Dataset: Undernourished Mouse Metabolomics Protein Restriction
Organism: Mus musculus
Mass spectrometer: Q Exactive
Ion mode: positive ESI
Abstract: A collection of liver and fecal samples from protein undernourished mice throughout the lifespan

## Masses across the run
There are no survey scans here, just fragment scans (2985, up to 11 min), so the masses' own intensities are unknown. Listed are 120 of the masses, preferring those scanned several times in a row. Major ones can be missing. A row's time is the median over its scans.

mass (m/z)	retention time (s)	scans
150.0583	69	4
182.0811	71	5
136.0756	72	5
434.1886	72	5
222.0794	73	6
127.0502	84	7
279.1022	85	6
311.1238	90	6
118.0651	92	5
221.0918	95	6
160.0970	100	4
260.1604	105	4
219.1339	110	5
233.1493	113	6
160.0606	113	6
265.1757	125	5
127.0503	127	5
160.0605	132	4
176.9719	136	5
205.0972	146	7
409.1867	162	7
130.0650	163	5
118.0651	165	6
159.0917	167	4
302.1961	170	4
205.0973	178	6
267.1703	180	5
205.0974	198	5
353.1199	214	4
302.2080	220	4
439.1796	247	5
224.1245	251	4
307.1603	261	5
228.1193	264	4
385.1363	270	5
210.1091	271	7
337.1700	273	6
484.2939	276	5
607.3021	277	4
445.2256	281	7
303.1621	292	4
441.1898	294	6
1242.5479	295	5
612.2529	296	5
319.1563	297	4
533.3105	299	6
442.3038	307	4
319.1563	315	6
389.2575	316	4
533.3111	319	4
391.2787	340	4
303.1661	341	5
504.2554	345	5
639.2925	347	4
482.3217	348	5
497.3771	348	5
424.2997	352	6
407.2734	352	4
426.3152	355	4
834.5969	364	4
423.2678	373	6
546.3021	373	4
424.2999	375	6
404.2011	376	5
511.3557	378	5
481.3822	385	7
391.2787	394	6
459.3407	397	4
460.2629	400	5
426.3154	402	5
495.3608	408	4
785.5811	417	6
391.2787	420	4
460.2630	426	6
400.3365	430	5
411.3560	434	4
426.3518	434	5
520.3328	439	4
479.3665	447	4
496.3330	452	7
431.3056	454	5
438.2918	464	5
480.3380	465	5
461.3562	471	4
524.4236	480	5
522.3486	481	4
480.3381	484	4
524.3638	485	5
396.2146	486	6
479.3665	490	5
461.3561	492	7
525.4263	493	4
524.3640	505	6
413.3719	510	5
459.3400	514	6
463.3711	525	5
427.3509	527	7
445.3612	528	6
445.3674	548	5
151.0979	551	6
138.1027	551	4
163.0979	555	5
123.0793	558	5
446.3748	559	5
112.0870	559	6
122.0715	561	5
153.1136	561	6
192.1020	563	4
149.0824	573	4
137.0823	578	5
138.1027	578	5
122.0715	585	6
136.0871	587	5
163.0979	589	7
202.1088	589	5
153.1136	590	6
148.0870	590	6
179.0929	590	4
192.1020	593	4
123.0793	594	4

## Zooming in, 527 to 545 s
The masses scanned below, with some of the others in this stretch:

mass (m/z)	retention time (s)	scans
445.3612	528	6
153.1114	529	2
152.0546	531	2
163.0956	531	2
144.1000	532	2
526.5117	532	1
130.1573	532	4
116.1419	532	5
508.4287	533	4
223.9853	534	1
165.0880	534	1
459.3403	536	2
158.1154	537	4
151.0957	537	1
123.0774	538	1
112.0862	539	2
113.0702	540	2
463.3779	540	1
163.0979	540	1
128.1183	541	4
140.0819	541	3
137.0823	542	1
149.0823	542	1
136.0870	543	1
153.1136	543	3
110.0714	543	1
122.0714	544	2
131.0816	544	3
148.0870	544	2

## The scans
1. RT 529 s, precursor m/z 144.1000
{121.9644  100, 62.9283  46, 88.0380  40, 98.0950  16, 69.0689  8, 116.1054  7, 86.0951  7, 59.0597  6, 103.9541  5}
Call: Neutral losses: CH2O2 to 98.0950, C4H8 to 88.0380.

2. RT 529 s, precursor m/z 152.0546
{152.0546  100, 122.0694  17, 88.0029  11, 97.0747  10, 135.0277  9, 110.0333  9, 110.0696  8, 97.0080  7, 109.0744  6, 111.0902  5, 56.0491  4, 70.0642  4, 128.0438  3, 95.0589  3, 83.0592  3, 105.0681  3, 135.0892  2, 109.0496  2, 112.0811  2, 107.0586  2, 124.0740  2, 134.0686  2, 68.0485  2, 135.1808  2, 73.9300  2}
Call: Neutral losses: NH3 to 135.0277, HNCO to 109.0496. By mass alone: 109.0496 C3H9O4+.

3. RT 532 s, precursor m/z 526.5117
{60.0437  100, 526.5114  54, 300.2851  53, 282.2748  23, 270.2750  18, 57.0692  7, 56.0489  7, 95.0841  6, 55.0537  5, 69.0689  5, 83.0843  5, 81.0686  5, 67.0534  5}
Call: By mass alone: 60.0437 C2H6NO+, 57.0692 C4H9+, 56.0489 C3H6N+, 55.0537 C4H7+.

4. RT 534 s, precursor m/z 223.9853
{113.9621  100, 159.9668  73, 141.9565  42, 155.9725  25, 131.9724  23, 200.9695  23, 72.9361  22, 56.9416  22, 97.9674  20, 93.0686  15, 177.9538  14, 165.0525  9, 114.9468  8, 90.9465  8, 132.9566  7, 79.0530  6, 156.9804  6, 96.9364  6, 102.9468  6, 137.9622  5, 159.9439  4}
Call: Reads as inorganic or metal-containing ion. Estimated probability 0.80.

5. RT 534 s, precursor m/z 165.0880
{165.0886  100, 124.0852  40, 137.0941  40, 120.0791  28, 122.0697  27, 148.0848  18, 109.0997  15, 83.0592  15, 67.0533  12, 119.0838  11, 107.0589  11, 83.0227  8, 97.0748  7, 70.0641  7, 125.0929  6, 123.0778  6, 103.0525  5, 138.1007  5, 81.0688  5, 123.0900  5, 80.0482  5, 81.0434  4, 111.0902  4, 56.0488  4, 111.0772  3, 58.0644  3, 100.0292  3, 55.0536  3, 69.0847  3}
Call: Neutral losses: CO to 137.0941, C2H2O to 123.0778. By mass alone: 58.0644 C3H8N+, 56.0488 C3H6N+, 55.0536 C4H7+.

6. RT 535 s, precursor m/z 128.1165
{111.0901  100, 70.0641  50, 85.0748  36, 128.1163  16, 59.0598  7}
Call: Neutral losses: NH3 to 111.0901. By mass alone: 59.0598 C2H7N2+.

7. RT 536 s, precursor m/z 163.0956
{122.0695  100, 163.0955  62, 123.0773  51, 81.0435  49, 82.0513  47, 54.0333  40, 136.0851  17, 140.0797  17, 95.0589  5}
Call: Neutral losses: HCN to 136.0851. By mass alone: 54.0333 C3H4N+.

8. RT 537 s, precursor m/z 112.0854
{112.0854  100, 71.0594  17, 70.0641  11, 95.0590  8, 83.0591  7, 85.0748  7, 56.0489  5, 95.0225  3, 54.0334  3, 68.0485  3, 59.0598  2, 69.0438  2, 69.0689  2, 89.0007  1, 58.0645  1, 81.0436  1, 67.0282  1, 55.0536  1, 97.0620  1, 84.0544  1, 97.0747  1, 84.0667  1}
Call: Neutral losses: NH3 to 95.0590, HCN to 85.0748. By mass alone: 59.0598 C2H7N2+, 58.0645 C3H8N+, 56.0489 C3H6N+, 54.0334 C3H4N+.

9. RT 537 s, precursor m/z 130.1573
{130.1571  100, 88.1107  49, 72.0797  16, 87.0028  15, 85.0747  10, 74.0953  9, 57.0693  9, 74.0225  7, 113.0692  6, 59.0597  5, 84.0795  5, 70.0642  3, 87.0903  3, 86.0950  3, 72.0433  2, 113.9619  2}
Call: Neutral losses: C3H6 to 88.1107, C4H8 to 74.0953. By mass alone: 57.0693 C4H9+.

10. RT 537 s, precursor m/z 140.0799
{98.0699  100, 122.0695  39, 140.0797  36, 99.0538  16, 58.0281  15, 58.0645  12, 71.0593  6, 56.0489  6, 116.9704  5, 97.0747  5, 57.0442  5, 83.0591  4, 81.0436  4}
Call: Neutral losses: H2O to 122.0695, C2H2O to 98.0699. By mass alone: 58.0645 C3H8N+, 58.0281 C2H4NO+, 56.0489 C3H6N+.

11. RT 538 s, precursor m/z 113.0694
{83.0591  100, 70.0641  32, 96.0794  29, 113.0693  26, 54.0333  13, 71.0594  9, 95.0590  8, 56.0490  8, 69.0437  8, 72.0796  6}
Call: Neutral losses: CH2O to 83.0591, HNCO to 70.0641. By mass alone: 56.0490 C3H6N+, 54.0333 C3H4N+.

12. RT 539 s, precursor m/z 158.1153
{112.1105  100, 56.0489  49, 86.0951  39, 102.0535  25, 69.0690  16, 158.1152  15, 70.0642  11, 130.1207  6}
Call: Neutral losses: CH2O2 to 112.1105, C4H8 to 102.0535. By mass alone: 56.0489 C3H6N+.

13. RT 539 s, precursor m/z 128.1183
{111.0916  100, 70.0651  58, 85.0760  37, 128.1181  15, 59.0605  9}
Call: Ion formula C6H14N3+; adduct and structure open. Estimated probability 1.00.
Structure candidates for C6H13N3 [M+H]+, most likely first: 2-(2-methyl-4,5-dihydroimidazol-1-yl)ethanamine, CC1=NCCN1CCN (0.10) | something else (0.90)
Peaks: 59.0605: C2H7N2+ (loss of C4H7N) | 70.0651: C4H8N+ (loss of C2H6N2) | 85.0760: C4H9N2+ (loss of C2H5N) | 111.0916: C6H11N2+ (loss of NH3) | 128.1181: C6H14N3+ precursor

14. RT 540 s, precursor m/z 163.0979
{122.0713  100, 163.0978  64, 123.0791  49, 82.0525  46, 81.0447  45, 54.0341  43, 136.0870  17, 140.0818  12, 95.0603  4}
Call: Ion formula C8H11N4+; adduct and structure open. Estimated probability 1.00.
Peaks: 54.0341: C3H4N+ (loss of C5H7N3) | 81.0447: C4H5N2+ (loss of C4H6N2) | 95.0603: C5H7N2+ (loss of C3H4N2) | 122.0713: C6H8N3+ (loss of C2H3N) | 123.0791: C6H9N3+• | 136.0870: C7H10N3+ (loss of HCN) | 163.0978: C8H11N4+ precursor

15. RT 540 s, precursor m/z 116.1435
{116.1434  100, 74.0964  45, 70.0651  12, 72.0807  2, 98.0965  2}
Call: C7H18N+; most likely C7H17N as [M+H]+. No structure assigned. Estimated probability 0.97. Class: Organonitrogen compounds.
Structure candidates for C7H17N [M+H]+, most likely first: N,N-diethylpropan-2-amine, CCN(CC)C(C)C (0.10) | CCCN(CC)CC (0.06) | something else (0.84)
Peaks: 72.0807: C4H10N+ (loss of C3H8) | 74.0964: C4H12N+ (loss of C3H6) | 116.1434: C7H18N+ precursor

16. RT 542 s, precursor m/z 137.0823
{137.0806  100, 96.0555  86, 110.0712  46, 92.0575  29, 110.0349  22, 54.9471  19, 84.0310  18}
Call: Ion formula C6H9N4+; adduct and structure open. Estimated probability 1.00.
Peaks: 96.0555: C4H6N3+ (loss of C2H3N) | 110.0712: C5H8N3+ (loss of HCN) | 137.0806: C6H9N4+ precursor

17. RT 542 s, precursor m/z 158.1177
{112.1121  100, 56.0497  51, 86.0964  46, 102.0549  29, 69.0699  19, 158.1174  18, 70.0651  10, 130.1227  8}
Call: C8H16NO2+; most likely C8H15NO2 as [M+H]+. No structure assigned. Estimated probability 0.87.
Structure candidates for C8H15NO2 [M+H]+, most likely first: 2-(ethenylamino)-4-methylpentanoic acid, C=CNC(CC(C)C)C(=O)O (0.13) | 2-methyl-4-(2-methylpropyl)-1,3-oxazolidin-5-one, CC(C)CC1NC(C)OC1=O (0.04) | something else (0.83)
Peaks: 56.0497: C3H6N+ (loss of C5H10O2) | 69.0699: C5H9+ (loss of C3H7NO2) | 70.0651: C4H8N+ (loss of C4H8O2) | 86.0964: C5H12N+ (loss of C3H4O2) | 102.0549: C4H8NO2+ (loss of C4H8) | 112.1121: C7H14N+ (loss of CH2O2) | 130.1227: C7H16NO+ (loss of CO) | 158.1174: C8H16NO2+ precursor

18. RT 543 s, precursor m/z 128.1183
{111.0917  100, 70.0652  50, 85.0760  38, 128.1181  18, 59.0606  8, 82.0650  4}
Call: C6H14N3+; most likely C6H13N3 as [M+H]+. No structure assigned. Estimated probability 0.91.
Structure candidates for C6H13N3 [M+H]+, most likely first: 2-(2-methyl-4,5-dihydroimidazol-1-yl)ethanamine, CC1=NCCN1CCN (0.23) | (2-methyl-1,4,5,6-tetrahydropyrimidin-6-yl)methanamine, CC1=NCCC(CN)N1 (0.06) | 2,6-dimethyl-1,4,5,6-tetrahydropyrimidin-4-amine, CC1=NC(N)CC(C)N1 (0.04) | something else (0.67)
Peaks: 59.0606: C2H7N2+ (loss of C4H7N) | 70.0652: C4H8N+ (loss of C2H6N2) | 82.0650: C5H8N+ (loss of CH6N2) | 85.0760: C4H9N2+ (loss of C2H5N) | 111.0917: C6H11N2+ (loss of NH3) | 128.1181: C6H14N3+ precursor

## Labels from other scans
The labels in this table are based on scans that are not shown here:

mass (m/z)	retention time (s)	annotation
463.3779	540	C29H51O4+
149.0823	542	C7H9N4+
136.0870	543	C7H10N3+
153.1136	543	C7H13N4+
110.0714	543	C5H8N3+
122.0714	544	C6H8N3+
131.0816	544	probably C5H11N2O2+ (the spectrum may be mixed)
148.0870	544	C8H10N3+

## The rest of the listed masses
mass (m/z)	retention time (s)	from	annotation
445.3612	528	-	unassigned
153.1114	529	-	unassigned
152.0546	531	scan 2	unassigned
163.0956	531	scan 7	unassigned
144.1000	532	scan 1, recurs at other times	unassigned (perhaps background, or a peak's tail)
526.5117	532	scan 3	unassigned
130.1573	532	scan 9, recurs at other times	unassigned (perhaps background, or a peak's tail)
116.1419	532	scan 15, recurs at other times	probably C7H17N [M+H]+ (perhaps background, or a peak's tail)
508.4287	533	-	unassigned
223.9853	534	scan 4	probably an inorganic or metal-containing ion
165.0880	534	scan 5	unassigned
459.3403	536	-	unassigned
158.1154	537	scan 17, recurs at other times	probably C8H15NO2 [M+H]+ (perhaps background, or a peak's tail)
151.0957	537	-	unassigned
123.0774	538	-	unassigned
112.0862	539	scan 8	unassigned
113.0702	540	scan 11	unassigned
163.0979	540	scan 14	C8H11N4+
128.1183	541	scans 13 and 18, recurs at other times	probably C6H13N3 [M+H]+ (perhaps background, or a peak's tail)
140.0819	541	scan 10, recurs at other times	unassigned (perhaps background, or a peak's tail)
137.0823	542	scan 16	C6H9N4+